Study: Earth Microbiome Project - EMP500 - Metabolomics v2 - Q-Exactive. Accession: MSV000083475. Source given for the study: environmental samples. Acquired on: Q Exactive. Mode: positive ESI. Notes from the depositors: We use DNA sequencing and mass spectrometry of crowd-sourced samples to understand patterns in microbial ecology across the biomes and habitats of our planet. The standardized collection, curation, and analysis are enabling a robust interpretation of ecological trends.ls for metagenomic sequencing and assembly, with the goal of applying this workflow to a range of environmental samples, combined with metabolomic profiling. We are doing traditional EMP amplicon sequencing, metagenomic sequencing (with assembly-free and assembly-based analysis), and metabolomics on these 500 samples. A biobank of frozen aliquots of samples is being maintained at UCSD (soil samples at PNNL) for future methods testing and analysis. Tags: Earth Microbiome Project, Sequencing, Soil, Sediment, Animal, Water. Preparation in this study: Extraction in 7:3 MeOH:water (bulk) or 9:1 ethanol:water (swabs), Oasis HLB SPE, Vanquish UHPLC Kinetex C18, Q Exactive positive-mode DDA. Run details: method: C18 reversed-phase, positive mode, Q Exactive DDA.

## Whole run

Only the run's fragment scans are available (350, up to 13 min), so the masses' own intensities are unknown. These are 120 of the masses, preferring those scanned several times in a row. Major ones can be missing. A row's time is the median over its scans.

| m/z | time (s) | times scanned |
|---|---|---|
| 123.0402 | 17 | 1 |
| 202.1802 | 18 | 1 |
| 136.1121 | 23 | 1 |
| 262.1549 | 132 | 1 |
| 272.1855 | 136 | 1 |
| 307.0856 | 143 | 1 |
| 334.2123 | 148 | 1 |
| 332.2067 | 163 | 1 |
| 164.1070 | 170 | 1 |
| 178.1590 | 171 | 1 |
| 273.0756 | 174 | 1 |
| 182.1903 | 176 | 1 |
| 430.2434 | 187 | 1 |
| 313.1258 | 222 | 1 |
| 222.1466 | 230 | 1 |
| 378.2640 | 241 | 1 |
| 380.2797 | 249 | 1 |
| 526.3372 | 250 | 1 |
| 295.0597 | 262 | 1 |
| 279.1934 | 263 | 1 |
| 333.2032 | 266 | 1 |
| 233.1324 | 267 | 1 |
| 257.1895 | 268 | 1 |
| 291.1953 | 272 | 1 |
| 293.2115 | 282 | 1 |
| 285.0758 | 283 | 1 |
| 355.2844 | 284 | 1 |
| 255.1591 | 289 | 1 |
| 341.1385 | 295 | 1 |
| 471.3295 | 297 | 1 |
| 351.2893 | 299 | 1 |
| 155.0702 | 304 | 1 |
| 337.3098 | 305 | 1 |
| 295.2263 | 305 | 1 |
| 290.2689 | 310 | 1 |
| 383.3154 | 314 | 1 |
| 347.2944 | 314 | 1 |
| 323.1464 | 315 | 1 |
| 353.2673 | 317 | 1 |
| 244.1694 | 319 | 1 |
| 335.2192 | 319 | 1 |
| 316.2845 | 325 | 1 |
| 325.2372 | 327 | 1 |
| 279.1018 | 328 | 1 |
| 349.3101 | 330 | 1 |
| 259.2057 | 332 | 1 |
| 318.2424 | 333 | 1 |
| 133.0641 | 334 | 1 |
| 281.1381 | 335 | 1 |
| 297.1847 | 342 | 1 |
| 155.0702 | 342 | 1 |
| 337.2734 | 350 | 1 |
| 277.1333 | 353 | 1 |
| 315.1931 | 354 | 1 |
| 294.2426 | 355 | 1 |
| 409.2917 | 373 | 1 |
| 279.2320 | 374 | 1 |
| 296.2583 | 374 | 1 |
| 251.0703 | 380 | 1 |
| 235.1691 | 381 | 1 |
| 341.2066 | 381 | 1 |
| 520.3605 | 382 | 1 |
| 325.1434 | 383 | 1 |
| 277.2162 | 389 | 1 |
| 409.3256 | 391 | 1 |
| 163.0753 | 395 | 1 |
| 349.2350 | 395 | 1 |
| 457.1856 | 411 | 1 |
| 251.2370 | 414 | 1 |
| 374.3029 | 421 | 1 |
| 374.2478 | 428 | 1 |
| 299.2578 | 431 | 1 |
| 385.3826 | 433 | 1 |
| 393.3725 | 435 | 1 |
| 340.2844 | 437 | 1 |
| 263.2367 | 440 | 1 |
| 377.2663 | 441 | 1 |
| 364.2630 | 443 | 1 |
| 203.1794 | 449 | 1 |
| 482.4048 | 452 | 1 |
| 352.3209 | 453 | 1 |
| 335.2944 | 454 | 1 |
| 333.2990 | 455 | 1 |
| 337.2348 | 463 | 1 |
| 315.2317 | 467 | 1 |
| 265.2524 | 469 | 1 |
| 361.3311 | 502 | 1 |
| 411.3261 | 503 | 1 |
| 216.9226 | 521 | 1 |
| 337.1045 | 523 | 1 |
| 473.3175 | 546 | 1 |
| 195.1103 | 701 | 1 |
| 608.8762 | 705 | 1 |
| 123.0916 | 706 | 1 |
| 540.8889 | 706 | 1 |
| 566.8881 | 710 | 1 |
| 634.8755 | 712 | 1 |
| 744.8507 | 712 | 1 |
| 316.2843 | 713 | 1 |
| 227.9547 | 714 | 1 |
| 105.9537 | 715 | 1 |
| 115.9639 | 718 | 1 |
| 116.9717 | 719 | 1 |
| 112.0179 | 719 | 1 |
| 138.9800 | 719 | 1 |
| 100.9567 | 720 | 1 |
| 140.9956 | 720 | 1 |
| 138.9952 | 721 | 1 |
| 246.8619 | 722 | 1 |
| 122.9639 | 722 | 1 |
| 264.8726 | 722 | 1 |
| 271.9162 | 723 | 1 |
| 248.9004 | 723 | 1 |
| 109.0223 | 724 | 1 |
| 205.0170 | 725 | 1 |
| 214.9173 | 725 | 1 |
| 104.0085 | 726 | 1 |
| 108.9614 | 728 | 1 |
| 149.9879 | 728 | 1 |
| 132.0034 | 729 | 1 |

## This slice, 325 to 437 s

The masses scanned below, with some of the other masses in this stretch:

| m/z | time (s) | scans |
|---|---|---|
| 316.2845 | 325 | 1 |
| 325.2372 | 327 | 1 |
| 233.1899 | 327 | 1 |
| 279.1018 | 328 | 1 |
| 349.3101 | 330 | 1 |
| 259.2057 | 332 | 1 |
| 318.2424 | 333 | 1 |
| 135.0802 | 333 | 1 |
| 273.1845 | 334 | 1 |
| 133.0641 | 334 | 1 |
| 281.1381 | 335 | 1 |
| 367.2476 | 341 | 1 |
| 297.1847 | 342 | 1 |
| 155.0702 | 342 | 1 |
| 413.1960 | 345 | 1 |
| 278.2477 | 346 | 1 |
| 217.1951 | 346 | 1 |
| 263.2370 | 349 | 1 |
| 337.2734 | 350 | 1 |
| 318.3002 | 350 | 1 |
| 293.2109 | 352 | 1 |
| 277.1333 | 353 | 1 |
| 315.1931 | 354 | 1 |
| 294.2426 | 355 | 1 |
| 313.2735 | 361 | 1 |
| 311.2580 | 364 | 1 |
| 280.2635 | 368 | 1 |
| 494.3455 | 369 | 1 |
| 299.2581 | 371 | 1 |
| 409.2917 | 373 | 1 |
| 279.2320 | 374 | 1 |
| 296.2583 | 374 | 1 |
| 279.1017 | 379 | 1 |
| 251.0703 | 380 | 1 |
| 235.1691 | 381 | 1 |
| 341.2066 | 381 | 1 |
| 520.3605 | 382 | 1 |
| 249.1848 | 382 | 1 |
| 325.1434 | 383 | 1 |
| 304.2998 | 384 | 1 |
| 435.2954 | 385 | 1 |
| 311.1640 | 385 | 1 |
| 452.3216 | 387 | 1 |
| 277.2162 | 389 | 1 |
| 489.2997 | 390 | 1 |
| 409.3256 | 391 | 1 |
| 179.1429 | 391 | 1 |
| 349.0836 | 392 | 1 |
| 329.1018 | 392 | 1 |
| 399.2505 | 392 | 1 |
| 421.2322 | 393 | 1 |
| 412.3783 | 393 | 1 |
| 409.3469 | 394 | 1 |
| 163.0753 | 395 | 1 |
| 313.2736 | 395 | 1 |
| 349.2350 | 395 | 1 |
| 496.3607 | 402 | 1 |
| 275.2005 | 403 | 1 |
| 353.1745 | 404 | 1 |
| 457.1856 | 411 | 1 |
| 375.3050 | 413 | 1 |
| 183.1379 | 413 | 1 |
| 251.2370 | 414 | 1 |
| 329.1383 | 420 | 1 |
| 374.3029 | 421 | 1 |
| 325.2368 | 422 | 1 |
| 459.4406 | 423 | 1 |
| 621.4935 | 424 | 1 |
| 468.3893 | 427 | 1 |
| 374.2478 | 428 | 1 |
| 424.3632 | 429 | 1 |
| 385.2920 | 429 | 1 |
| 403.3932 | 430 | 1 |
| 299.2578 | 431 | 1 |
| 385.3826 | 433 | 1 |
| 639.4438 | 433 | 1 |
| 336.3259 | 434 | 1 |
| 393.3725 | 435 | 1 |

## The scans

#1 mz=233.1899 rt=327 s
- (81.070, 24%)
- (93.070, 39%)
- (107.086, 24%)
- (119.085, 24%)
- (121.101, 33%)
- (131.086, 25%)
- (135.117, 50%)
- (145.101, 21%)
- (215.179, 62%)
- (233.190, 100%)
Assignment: Ion formula C16H25O+; adduct and structure open.
Peaks: 233.190 = C16H25O+ precursor; 215.179 = C16H23+ loss of H2O; 145.101 = C11H13+ loss of C5H12O; 135.117 = C10H15+ loss of C6H10O; 131.086 = C10H11+ loss of C6H14O; 121.101 = C9H13+ loss of C7H12O; 119.085 = C9H11+ loss of C7H14O; 107.086 = C8H11+ loss of C8H14O; 93.070 = C7H9+ loss of C9H16O; 81.070 = C6H9+ loss of C10H16O

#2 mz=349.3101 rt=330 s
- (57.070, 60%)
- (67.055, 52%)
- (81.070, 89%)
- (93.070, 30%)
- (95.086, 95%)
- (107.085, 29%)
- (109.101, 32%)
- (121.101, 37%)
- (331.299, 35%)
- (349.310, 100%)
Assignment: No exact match. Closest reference: FA 20:2;O ([M+H-H2O]+ 307.2632), shifted by +42.0470 (+C3H6). That gives C23H41O2+. Most simply C3H6 more (longer chain), position undetermined. The scaffold is a hypothesis.
Peaks: 349.310 = C23H41O2+ precursor; 331.299 = C23H39O+ loss of H2O; 121.101 = C9H13+; 109.101 = C8H13+; 107.085 = C8H11+; 95.086 = C7H11+; 93.070 = C7H9+; 81.070 = C6H9+; 67.055 = C5H7+; 57.070 = C4H9+

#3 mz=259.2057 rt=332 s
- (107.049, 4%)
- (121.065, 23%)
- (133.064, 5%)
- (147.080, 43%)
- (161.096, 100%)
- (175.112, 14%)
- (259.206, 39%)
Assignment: Ion formula C18H27O+; adduct and structure open. Likely class: Prenol lipids.
Ranked candidates for C18H26O [M+H]+: 0.26 Cc1cc2c(cc1O)C1(C)CCCC(C)(C)C1CC2; 0.09 COc1ccc2c(c1)CCC1C(C)(C)CCCC21C; 0.05 CCCC12CCCC1(C)C(C)Cc1ccc(O)cc12; 0.05 Tonalide, CC(=O)c1cc2c(cc1C)C(C)(C)C(C)CC2(C)C; 0.55 other
Peaks: 259.206 = C18H27O+ precursor; 175.112 = C12H15O+ loss of C6H12; 161.096 = C11H13O+ loss of C7H14; 147.080 = C10H11O+ loss of C8H16; 133.064 = C9H9O+ loss of C9H18; 121.065 = C8H9O+ loss of C10H18; 107.049 = C7H7O+ loss of C11H20

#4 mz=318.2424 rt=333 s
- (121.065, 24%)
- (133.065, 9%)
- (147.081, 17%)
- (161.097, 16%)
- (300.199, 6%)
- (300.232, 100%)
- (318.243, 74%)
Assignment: Ion C20H32NO2+, likely [M+H]+ of C20H31NO2; structure open.
Peaks: 318.243 = C20H32NO2+ precursor; 300.232 = C20H30NO+ loss of H2O; 161.097 = C11H13O+ loss of C9H19NO; 147.081 = C10H11O+ loss of C10H21NO; 133.065 = C9H9O+ loss of C11H23NO; 121.065 = C8H9O+ loss of C12H23NO

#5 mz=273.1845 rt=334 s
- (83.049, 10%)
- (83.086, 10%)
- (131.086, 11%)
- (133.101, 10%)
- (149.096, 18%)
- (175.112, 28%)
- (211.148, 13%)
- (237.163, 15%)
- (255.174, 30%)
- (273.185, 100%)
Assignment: Ion formula C18H25O2+; adduct and structure open.
Peaks: 273.185 = C18H25O2+ precursor; 255.174 = C18H23O+ loss of H2O; 237.163 = C18H21+ loss of 2 H2O; 211.148 = C16H19+ loss of C2H6O2; 175.112 = C12H15O+ loss of C6H10O; 149.096 = C10H13O+ loss of C8H12O; 133.101 = C10H13+ loss of C8H12O2; 131.086 = C10H11+ loss of C8H14O2; 83.086 = C6H11+ loss of C12H14O2; 83.049 = C5H7O+ loss of C13H18O

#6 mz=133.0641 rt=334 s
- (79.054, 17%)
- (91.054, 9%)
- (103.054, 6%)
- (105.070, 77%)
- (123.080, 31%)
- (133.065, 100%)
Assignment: Ion formula C9H9O+; adduct and structure open.
Peaks: 133.065 = C9H9O+ precursor; 105.070 = C8H9+ loss of CO; 103.054 = C8H7+ loss of CH2O; 91.054 = C7H7+ loss of C2H2O; 79.054 = C6H7+ loss of C3H2O

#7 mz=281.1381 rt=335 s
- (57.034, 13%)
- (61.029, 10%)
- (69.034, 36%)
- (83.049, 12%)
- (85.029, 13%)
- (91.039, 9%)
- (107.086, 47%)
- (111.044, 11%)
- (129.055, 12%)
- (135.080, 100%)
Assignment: Ion formula C15H21O5+; adduct and structure open.
Ranked candidates for C15H22O6 [M+H-H2O]+: 0.27 Cc1ccc(C2OC(CO)C(O)C(C(O)CO)O2)cc1C; 0.09 Cc1ccc(C2OCC(O)C(C(O)C(O)CO)O2)cc1C; 0.07 Cc1ccc(C2OCC(O)C(C(O)C(O)CO)O2)c(C)c1; 0.57 other
Peaks: 135.080 = C9H11O+ loss of C6H10O4; 129.055 = C6H9O3+ loss of C9H12O2; 111.044 = C6H7O2+ loss of C9H14O3; 107.086 = C8H11+ loss of C7H10O5; 91.039 = C3H7O3+ loss of C12H14O2; 85.029 = C4H5O2+ loss of C11H16O3; 83.049 = C5H7O+ loss of C10H14O4; 69.034 = C4H5O+; 61.029 = C2H5O2+; 57.034 = C3H5O+

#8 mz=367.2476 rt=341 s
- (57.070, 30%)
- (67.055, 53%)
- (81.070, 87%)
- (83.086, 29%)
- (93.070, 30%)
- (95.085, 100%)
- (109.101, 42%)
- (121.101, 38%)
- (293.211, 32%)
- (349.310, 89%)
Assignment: Ion formula C21H35O5+; adduct and structure open. This ion alone may not settle the call.
Peaks: 293.211 = C18H29O3+ loss of C3H6O2; 121.101 = C9H13+; 109.101 = C8H13+; 95.085 = C7H11+; 93.070 = C7H9+; 83.086 = C6H11+; 81.070 = C6H9+; 67.055 = C5H7+; 57.070 = C4H9+

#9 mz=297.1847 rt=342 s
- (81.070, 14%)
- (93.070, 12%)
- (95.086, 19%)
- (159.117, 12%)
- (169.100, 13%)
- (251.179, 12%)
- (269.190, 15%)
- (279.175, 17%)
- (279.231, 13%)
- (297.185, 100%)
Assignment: Ion formula C20H25O2+; adduct and structure open.
Peaks: 297.185 = C20H25O2+ precursor; 279.175 = C20H23O+ loss of H2O; 269.190 = C19H25O+ loss of CO; 251.179 = C19H23+ loss of CH2O2; 169.100 = C13H13+ loss of C7H12O2; 159.117 = C12H15+ loss of C8H10O2; 95.086 = C7H11+; 93.070 = C7H9+; 81.070 = C6H9+

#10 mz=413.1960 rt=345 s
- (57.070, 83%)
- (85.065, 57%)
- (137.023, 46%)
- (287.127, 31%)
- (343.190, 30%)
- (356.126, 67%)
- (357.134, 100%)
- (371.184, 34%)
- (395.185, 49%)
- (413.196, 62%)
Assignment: Ion formula C24H29O6+; adduct and structure open.
Peaks: 413.196 = C24H29O6+ precursor; 395.185 = C24H27O5+ loss of H2O; 371.184 = C22H27O5+ loss of C2H2O; 357.134 = C20H21O6+ loss of C4H8; 356.126 = C20H20O6+•; 343.190 = C21H27O4+ loss of C3H2O2; 287.127 = C17H19O4+ loss of C7H10O2; 137.023 = C7H5O3+; 85.065 = C5H9O+; 57.070 = C4H9+

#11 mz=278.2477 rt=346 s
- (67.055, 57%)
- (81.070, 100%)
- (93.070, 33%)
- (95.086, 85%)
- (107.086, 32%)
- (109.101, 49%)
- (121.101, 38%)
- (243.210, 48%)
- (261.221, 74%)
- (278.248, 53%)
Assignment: Ion formula C18H32NO+; adduct and structure open.
Peaks: 278.248 = C18H32NO+ precursor; 261.221 = C18H29O+ loss of NH3; 243.210 = C18H27+ loss of H2O + NH3; 121.101 = C9H13+ loss of C9H19NO; 109.101 = C8H13+ loss of C10H19NO; 107.086 = C8H11+ loss of C10H21NO; 95.086 = C7H11+ loss of C11H21NO; 93.070 = C7H9+ loss of C11H23NO; 81.070 = C6H9+ loss of C12H23NO; 67.055 = C5H7+

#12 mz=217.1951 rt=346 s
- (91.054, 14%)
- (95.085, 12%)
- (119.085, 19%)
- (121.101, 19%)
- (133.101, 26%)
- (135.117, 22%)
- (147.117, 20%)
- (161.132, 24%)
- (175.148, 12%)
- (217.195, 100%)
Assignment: Ion formula C16H25+; adduct and structure open.
Peaks: 217.195 = C16H25+ precursor; 175.148 = C13H19+ loss of C3H6; 161.132 = C12H17+ loss of C4H8; 147.117 = C11H15+ loss of C5H10; 135.117 = C10H15+ loss of C6H10; 133.101 = C10H13+ loss of C6H12; 121.101 = C9H13+ loss of C7H12; 119.085 = C9H11+ loss of C7H14; 95.085 = C7H11+ loss of C9H14; 91.054 = C7H7+ loss of C9H18

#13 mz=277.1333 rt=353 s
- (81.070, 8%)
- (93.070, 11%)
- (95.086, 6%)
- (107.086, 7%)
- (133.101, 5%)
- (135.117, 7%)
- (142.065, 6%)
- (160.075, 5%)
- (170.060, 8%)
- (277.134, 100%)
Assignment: Ion formula C18H17N2O+; adduct and structure open.
Peaks: 277.134 = C18H17N2O+ precursor; 170.060 = C11H8NO+ loss of C7H9N; 160.075 = C10H10NO+ loss of C8H7N; 142.065 = C10H8N+ loss of C8H9NO; 133.101 = C10H13+ loss of C8H4N2O; 107.086 = C8H11+ loss of C10H6N2O; 95.086 = C7H11+ loss of C11H6N2O; 93.070 = C7H9+ loss of C11H8N2O; 81.070 = C6H9+ loss of C12H8N2O

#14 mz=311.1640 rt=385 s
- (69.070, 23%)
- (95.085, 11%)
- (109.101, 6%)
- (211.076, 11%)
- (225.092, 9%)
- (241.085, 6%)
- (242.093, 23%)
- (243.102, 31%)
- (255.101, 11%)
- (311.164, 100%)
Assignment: Ion formula C20H23O3+; adduct and structure open. Likely class: Phenanthrenes and derivatives.
Peaks: 311.164 = C20H23O3+ precursor; 255.101 = C16H15O3+ loss of C4H8; 243.102 = C15H15O3+ loss of C5H8; 242.093 = C15H14O3+•; 241.085 = C15H13O3+ loss of C5H10; 211.076 = C14H11O2+ loss of C6H12O; 109.101 = C8H13+; 95.085 = C7H11+; 69.070 = C5H9+

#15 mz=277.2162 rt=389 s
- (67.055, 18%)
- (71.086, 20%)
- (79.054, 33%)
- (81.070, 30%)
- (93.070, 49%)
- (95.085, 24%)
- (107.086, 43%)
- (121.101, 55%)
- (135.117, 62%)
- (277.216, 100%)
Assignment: Ion formula C18H29O2+; adduct and structure open.
Peaks: 277.216 = C18H29O2+ precursor; 135.117 = C10H15+ loss of C8H14O2; 121.101 = C9H13+ loss of C9H16O2; 107.086 = C8H11+ loss of C10H18O2; 95.085 = C7H11+ loss of C11H18O2; 93.070 = C7H9+ loss of C11H20O2; 81.070 = C6H9+ loss of C12H20O2; 79.054 = C6H7+ loss of C12H22O2; 71.086 = C5H11+; 67.055 = C5H7+

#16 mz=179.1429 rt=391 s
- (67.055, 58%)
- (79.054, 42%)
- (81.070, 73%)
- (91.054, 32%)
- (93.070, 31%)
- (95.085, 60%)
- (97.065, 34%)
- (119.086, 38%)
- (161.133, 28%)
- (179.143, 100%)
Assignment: Ion formula C12H19O+; adduct and structure open.
Peaks: 179.143 = C12H19O+ precursor; 161.133 = C12H17+ loss of H2O; 119.086 = C9H11+ loss of C3H8O; 97.065 = C6H9O+ loss of C6H10; 95.085 = C7H11+ loss of C5H8O; 93.070 = C7H9+ loss of C5H10O; 91.054 = C7H7+ loss of C5H12O; 81.070 = C6H9+ loss of C6H10O; 79.054 = C6H7+ loss of C6H12O; 67.055 = C5H7+ loss of C7H12O

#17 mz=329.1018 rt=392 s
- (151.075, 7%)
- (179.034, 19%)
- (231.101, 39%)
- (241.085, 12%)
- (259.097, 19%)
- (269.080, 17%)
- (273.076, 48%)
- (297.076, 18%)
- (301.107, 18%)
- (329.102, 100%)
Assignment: Ion formula C18H17O6+; adduct and structure open. Likely class: Depsides and depsidones.
Peaks: 329.102 = C18H17O6+ precursor; 301.107 = C17H17O5+ loss of CO; 297.076 = C17H13O5+ loss of CH4O; 273.076 = C15H13O5+ loss of C3H4O; 269.080 = C16H13O4+ loss of C2H4O2; 259.097 = C15H15O4+ loss of C3H2O2; 241.085 = C15H13O3+ loss of C3H4O3; 231.101 = C14H15O3+ loss of C4H2O3; 179.034 = C9H7O4+ loss of C9H10O2; 151.075 = C9H11O2+ loss of C9H6O4

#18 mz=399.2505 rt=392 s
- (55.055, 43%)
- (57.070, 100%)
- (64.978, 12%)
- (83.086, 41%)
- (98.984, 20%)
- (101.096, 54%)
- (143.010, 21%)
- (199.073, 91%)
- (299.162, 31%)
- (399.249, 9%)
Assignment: Ion formula C18H40O7P+; adduct and structure open.
Peaks: 399.249 = C18H40O7P+ precursor; 299.162 = C12H28O6P+ loss of C6H12O; 199.073 = C6H16O5P+; 143.010 = C2H8O5P+; 101.096 = C6H13O+; 98.984 = H4O4P+; 83.086 = C6H11+; 57.070 = C4H9+; 55.055 = C4H7+

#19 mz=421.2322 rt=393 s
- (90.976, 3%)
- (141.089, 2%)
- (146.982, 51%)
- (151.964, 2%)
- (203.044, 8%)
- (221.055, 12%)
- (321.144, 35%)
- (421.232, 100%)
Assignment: Ion C18H39NaO7P+, likely [M+Na]+ of C18H39O7P; structure open.
Ranked candidates for C18H39O7P [M+Na]+: 0.17 Tri(butoxyethyl)phosphate, CCCCOCCOP(=O)(OCCOCCCC)OCCOCCCC; 0.83 other
Peaks: 421.232 = C18H39NaO7P+ precursor; 321.144 = C12H27NaO6P+ loss of C6H12O; 221.055 = C6H15NaO5P+; 203.044 = C6H13NaO4P+; 146.982 = C2H5NaO4P+; 141.089 = C6H14NaO2+

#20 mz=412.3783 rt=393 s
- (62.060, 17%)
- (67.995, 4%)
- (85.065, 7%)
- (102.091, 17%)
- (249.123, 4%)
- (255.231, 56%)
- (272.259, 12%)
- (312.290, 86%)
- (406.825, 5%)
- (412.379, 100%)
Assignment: Ion C25H50NO3+, likely [M+H]+ of C25H49NO3; structure open.
Ranked candidates for C25H49NO3 [M+H]+: 0.18 CCCCCCCCCCCCCC(=O)OCCN1C(C)(C)CC(O)CC1(C)C (in silico); 0.82 other
Peaks: 412.379 = C25H50NO3+ precursor; 312.290 = C19H38NO2+ loss of C6H12O; 272.259 = C16H34NO2+ loss of C9H16O; 255.231 = C16H31O2+ loss of C9H19NO; 102.091 = C5H12NO+; 85.065 = C5H9O+; 62.060 = C2H8NO+

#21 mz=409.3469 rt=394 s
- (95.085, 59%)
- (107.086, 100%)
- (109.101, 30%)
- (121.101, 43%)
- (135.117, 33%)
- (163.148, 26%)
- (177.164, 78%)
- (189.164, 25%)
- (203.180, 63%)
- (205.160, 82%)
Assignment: Ion formula C29H45O+; adduct and structure open.
Ranked candidates for C29H44O [M+H]+: 0.08 24-Norursa-3,12-dien-11-one, CC1=CCCC2(C)C1CCC1(C)C2C(=O)C=C2C3C(C)C(C)CCC3(C)CCC21C; 0.03 CC1(C)CCC2=C(C1)C1=CCC3C4(C)CCC(=O)C(C)(C)C4CCC3(C)C1(C)CC2 (in silico); 0.89 other
Peaks: 205.160 = C14H21O+; 203.180 = C15H23+; 189.164 = C14H21+; 177.164 = C13H21+; 163.148 = C12H19+; 135.117 = C10H15+; 121.101 = C9H13+; 109.101 = C8H13+; 107.086 = C8H11+; 95.085 = C7H11+

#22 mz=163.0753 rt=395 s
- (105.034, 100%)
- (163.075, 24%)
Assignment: Ion formula C10H11O2+; adduct and structure open.
Peaks: 163.075 = C10H11O2+ precursor; 105.034 = C7H5O+ loss of C3H6O

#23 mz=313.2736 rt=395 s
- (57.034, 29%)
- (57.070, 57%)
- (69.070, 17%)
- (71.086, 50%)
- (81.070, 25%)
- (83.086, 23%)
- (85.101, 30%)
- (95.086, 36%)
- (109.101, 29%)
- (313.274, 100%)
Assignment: Ion formula C19H37O3+; adduct and structure open.
Peaks: 313.274 = C19H37O3+ precursor; 109.101 = C8H13+; 95.086 = C7H11+; 85.101 = C6H13+; 83.086 = C6H11+; 81.070 = C6H9+; 71.086 = C5H11+; 69.070 = C5H9+; 57.070 = C4H9+; 57.034 = C3H5O+

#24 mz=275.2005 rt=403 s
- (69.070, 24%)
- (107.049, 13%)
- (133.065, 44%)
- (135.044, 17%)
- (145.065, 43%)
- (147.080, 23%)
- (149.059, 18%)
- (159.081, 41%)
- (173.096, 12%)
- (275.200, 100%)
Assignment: Ion formula C18H27O2+; adduct and structure open. Likely class: Benzene and substituted derivatives.
Peaks: 275.200 = C18H27O2+ precursor; 173.096 = C12H13O+ loss of C6H14O; 159.081 = C11H11O+ loss of C7H16O; 149.059 = C9H9O2+ loss of C9H18; 147.080 = C10H11O+ loss of C8H16O; 145.065 = C10H9O+ loss of C8H18O; 135.044 = C8H7O2+ loss of C10H20; 133.065 = C9H9O+ loss of C9H18O; 107.049 = C7H7O+ loss of C11H20O; 69.070 = C5H9+

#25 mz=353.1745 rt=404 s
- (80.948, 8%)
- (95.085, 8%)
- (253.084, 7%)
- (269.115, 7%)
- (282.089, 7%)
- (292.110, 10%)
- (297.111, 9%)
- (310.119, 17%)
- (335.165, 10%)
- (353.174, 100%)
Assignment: Ion formula C22H25O4+; adduct and structure open.
Ranked candidates: 0.23 Calanolide A, CCCc1cc(=O)oc2c3c(c4c(c12)OC(C)(C)C=C4)OC(C)C(C)C3O as [M+H-H2O]+; 0.06 6-hexyl-7-hydroxy-3-(4-methoxyphenyl)chromen-4-one, CCCCCCc1cc2c(=O)c(-c3ccc(OC)cc3)coc2cc1O as [M+H]+; 0.71 other
Peaks: 353.174 = C22H25O4+ precursor; 335.165 = C22H23O3+ loss of H2O; 310.119 = C19H18O4+•; 297.111 = C18H17O4+ loss of C4H8; 292.110 = C19H16O3+•; 282.089 = C17H14O4+•; 95.085 = C7H11+

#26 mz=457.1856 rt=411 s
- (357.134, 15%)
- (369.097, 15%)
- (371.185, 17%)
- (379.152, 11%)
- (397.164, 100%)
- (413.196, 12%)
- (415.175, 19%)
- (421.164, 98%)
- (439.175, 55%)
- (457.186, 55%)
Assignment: Putatively Lobaric Acid (C25H28O8, [M+H]+): C(CC)CC(=O)c1cc(OC)cc2c1C(=O)Oc1cc(O)c(C(=O)O)c(CCCCC)c1O2 No standard was run, so an isomer is possible.
Peaks: 457.186 = C25H29O8+ precursor; 439.175 = C25H27O7+ loss of H2O; 421.164 = C25H25O6+ loss of 2 H2O; 413.196 = C24H29O6+ loss of CO2; 397.164 = C23H25O6+ loss of C2H4O2; 371.185 = C22H27O5+ loss of C3H2O3; 369.097 = C20H17O7+ loss of C5H12O; 357.134 = C20H21O6+ loss of C5H8O2

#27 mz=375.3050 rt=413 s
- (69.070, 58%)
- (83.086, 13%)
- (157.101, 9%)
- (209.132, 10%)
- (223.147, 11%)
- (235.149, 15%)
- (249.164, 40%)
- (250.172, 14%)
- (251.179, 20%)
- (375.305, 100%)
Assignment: Ion formula C28H39+; adduct and structure open.
Peaks: 375.305 = C28H39+ precursor; 251.179 = C19H23+ loss of C9H16; 250.172 = C19H22+•; 249.164 = C19H21+ loss of C9H18; 235.149 = C18H19+ loss of C10H20; 223.147 = C17H19+ loss of C11H20; 209.132 = C16H17+ loss of C12H22; 157.101 = C12H13+; 83.086 = C6H11+; 69.070 = C5H9+

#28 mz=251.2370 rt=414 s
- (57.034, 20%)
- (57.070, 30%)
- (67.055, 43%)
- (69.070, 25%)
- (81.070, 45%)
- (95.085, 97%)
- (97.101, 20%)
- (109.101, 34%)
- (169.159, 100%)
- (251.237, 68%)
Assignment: Ion formula C17H31O+; adduct and structure open.
Peaks: 251.237 = C17H31O+ precursor; 169.159 = C11H21O+ loss of C6H10; 109.101 = C8H13+ loss of C9H18O; 97.101 = C7H13+ loss of C10H18O; 95.085 = C7H11+ loss of C10H20O; 81.070 = C6H9+ loss of C11H22O; 69.070 = C5H9+ loss of C12H22O; 67.055 = C5H7+ loss of C12H24O; 57.070 = C4H9+ loss of C13H22O; 57.034 = C3H5O+ loss of C14H26

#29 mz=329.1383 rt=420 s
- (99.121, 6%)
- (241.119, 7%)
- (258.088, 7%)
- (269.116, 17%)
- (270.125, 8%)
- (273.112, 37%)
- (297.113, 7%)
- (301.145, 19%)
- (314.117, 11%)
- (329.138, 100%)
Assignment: Ion formula C19H21O5+; adduct and structure open.
Peaks: 329.138 = C19H21O5+ precursor; 297.113 = C18H17O4+ loss of CH4O; 273.112 = C16H17O4+ loss of C3H4O; 270.125 = C17H18O3+•; 269.116 = C17H17O3+ loss of C2H4O2; 258.088 = C15H14O4+•

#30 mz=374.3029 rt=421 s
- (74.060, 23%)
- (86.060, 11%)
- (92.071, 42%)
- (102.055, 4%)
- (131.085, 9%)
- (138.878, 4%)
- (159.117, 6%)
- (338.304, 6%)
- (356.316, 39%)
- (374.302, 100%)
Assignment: Ion formula C22H41NNaO2+; adduct and structure open. This ion alone may not settle the call.
Peaks: 374.302 = C22H41NNaO2+ precursor; 159.117 = C12H15+; 131.085 = C10H11+; 102.055 = C4H8NO2+; 92.071 = C3H10NO2+; 86.060 = C4H8NO+; 74.060 = C3H8NO+

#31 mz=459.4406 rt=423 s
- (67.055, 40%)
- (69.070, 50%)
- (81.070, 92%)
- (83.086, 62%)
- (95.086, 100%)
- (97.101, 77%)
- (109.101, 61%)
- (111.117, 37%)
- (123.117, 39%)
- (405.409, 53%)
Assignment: Ion C28H59O4+, likely [M+H]+ of C28H58O4; structure open.
Peaks: 405.409 = C28H53O+ loss of 3 H2O; 123.117 = C9H15+; 111.117 = C8H15+; 109.101 = C8H13+; 97.101 = C7H13+; 95.086 = C7H11+; 83.086 = C6H11+; 81.070 = C6H9+; 69.070 = C5H9+; 67.055 = C5H7+

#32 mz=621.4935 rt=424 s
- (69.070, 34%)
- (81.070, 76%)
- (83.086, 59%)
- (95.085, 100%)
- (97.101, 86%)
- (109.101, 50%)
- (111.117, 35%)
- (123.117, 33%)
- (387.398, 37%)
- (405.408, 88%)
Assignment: Tentatively CC(O)CC(O)CCCCCCCCCCCCCCCCCCCCCC(O)CCOC1OC(CO)C(O)C(O)C1O or a related isomer (C34H68O9, [M+H]+).
Peaks: 123.117 = C9H15+; 111.117 = C8H15+; 109.101 = C8H13+; 97.101 = C7H13+; 95.085 = C7H11+; 83.086 = C6H11+; 81.070 = C6H9+; 69.070 = C5H9+

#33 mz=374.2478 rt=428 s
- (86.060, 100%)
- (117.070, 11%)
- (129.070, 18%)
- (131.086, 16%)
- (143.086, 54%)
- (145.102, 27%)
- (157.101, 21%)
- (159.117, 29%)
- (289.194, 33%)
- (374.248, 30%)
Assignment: Ion formula C26H32NO+; adduct and structure open.
Peaks: 374.248 = C26H32NO+ precursor; 159.117 = C12H15+; 157.101 = C12H13+; 145.102 = C11H13+; 143.086 = C11H11+; 131.086 = C10H11+; 129.070 = C10H9+; 117.070 = C9H9+; 86.060 = C4H8NO+

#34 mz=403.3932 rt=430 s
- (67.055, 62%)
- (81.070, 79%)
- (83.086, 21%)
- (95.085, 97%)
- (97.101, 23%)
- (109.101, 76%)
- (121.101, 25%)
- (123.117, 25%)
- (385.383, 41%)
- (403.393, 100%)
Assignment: Ion formula C28H51O+; adduct and structure open.
Ranked candidates for C28H50O [M+H]+: 0.08 CCCCCCCCCCCCCCCCCCCCCC=CC=CC=CC=O (in silico); 0.92 other
Peaks: 403.393 = C28H51O+ precursor; 385.383 = C28H49+ loss of H2O; 123.117 = C9H15+; 121.101 = C9H13+; 109.101 = C8H13+; 97.101 = C7H13+; 95.085 = C7H11+; 83.086 = C6H11+; 81.070 = C6H9+; 67.055 = C5H7+

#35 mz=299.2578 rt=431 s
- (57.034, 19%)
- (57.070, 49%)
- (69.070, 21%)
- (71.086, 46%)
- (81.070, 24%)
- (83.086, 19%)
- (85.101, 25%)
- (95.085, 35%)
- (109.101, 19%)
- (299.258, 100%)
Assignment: Ion formula C18H35O3+; adduct and structure open.
Peaks: 299.258 = C18H35O3+ precursor; 109.101 = C8H13+ loss of C10H22O3; 95.085 = C7H11+; 85.101 = C6H13+; 83.086 = C6H11+; 81.070 = C6H9+; 71.086 = C5H11+; 69.070 = C5H9+; 57.070 = C4H9+; 57.034 = C3H5O+

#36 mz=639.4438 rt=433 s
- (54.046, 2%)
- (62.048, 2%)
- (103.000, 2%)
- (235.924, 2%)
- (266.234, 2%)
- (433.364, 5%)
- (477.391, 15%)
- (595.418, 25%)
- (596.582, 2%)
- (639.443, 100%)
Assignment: Precursor loses C6H10O5 to 477.391. Ranked ion formulas (unconfirmed): C34H64NaO9+, score 0.33.

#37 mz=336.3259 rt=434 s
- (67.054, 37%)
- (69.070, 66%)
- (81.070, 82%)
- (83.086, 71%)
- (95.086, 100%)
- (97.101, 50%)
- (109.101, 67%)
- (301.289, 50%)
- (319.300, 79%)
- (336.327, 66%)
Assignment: Ion C22H42NO+, likely [M+H]+ of C22H41NO; structure open.
Peaks: 336.327 = C22H42NO+ precursor; 319.300 = C22H39O+ loss of NH3; 301.289 = C22H37+ loss of H2O + NH3; 109.101 = C8H13+; 97.101 = C7H13+; 95.086 = C7H11+; 83.086 = C6H11+; 81.070 = C6H9+; 69.070 = C5H9+; 67.054 = C5H7+

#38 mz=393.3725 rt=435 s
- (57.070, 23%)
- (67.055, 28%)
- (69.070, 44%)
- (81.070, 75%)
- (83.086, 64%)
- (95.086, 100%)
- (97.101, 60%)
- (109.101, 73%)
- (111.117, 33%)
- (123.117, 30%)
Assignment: Ion C26H49O2+, likely [M+H]+ of C26H48O2; structure open. Likely class: Fatty Acyls.
Peaks: 123.117 = C9H15+; 111.117 = C8H15+; 109.101 = C8H13+; 97.101 = C7H13+; 95.086 = C7H11+; 83.086 = C6H11+; 81.070 = C6H9+; 69.070 = C5H9+; 67.055 = C5H7+; 57.070 = C4H9+

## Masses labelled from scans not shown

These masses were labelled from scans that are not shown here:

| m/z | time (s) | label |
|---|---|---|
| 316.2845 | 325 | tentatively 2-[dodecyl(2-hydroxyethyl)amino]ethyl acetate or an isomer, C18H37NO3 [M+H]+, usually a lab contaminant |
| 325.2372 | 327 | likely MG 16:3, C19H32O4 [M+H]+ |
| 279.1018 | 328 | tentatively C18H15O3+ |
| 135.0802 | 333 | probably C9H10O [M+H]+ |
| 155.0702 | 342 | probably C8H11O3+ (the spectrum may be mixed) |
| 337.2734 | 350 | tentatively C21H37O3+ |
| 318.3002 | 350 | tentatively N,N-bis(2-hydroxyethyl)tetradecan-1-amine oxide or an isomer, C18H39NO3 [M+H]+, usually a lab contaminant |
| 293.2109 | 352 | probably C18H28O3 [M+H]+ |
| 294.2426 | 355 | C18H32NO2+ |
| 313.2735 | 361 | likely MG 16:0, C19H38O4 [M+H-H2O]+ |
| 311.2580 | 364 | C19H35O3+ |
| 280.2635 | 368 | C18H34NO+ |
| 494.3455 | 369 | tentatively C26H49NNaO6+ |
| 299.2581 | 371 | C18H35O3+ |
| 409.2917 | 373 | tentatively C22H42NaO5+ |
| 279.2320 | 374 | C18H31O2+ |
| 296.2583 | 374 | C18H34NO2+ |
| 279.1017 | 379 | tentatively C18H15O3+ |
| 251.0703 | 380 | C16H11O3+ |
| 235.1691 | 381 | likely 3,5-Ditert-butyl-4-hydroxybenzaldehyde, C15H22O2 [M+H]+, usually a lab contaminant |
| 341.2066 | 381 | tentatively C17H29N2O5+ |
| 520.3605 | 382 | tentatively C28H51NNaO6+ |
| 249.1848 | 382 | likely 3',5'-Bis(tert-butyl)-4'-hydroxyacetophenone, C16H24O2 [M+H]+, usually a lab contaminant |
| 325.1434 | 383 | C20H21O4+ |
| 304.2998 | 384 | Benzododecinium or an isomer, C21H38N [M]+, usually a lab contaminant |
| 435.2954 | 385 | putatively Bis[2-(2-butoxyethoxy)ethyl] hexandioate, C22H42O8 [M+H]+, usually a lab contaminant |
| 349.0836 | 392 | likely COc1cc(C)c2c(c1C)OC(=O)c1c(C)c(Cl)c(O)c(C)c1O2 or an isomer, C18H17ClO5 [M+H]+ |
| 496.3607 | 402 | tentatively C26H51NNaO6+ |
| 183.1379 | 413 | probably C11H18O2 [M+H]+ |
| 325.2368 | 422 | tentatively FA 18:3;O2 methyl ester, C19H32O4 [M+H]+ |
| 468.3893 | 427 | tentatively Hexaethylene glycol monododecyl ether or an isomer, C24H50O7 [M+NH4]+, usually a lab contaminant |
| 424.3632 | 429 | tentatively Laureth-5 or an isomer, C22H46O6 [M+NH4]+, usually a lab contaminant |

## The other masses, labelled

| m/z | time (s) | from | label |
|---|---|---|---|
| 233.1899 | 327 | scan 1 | C16H25O+ |
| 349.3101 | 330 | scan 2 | C23H41O2+ |
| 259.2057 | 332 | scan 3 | C18H27O+ |
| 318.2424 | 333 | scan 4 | probably C20H31NO2 [M+H]+ |
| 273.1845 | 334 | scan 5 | C18H25O2+ |
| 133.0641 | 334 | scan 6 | C9H9O+ |
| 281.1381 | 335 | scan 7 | C15H21O5+ |
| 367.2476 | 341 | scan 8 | probably C21H35O5+ |
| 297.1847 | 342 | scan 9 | C20H25O2+ |
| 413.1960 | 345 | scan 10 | C24H29O6+ |
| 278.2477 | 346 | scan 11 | C18H32NO+ |
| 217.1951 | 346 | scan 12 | C16H25+ |
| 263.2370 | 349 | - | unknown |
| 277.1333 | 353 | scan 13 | C18H17N2O+ |
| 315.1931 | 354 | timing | probably [M+Na]+ of the molecule that gives 293.2109 (C18H28O3) |
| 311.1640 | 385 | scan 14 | C20H23O3+ |
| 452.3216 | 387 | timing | probably [M+NH4]+ of the molecule that gives 435.2954 (putatively Bis[2-(2-butoxyethoxy)ethyl] hexandioate), usually a lab contaminant |
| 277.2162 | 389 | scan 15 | C18H29O2+ |
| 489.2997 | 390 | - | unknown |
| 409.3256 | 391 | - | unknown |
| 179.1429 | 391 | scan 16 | C12H19O+ |
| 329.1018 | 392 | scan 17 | C18H17O6+ |
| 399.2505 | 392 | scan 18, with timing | probably [M+H]+ of the molecule that gives 421.2322 (C18H39O7P) |
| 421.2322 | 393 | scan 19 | probably C18H39O7P [M+Na]+ |
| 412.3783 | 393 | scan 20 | probably C25H49NO3 [M+H]+ |
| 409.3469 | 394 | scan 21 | C29H45O+ |
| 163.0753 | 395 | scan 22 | C10H11O2+ |
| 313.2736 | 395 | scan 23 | C19H37O3+ |
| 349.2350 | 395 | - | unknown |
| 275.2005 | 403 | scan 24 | C18H27O2+ |
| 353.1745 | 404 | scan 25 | C22H25O4+ |
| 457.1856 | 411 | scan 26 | putatively Lobaric Acid, C25H28O8 [M+H]+ |
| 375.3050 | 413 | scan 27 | C28H39+ |
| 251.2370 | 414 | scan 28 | C17H31O+ |
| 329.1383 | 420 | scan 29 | C19H21O5+ |
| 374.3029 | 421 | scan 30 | probably C22H41NNaO2+ |
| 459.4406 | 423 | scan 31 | probably C28H58O4 [M+H]+ |
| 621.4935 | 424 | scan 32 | tentatively CC(O)CC(O)CCCCCCCCCCCCCCCCCCCCCC(O)CCOC1OC(CO)C(O)C(O)C1O or an isomer, C34H68O9 [M+H]+ |
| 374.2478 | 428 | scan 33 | C26H32NO+ |
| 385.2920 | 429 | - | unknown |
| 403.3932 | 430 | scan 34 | C28H51O+ |
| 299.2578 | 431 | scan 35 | C18H35O3+ |
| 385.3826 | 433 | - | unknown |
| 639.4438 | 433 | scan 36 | unknown |
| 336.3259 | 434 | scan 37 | probably C22H41NO [M+H]+ |
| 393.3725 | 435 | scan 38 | probably C26H48O2 [M+H]+ |

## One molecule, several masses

- At 352 s, 2 masses probably come from one molecule, C18H28O3: 293.2109 [M+H]+ and 315.1931 [M+Na]+.
- At 385 s, 2 masses probably come from one molecule, putatively Bis[2-(2-butoxyethoxy)ethyl] hexandioate (C22H42O8), usually a lab contaminant: 435.2954 [M+H]+ and 452.3216 [M+NH4]+.
- At 393 s, 2 masses probably come from one molecule, C18H39O7P: 421.2322 [M+Na]+ and 399.2505 [M+H]+.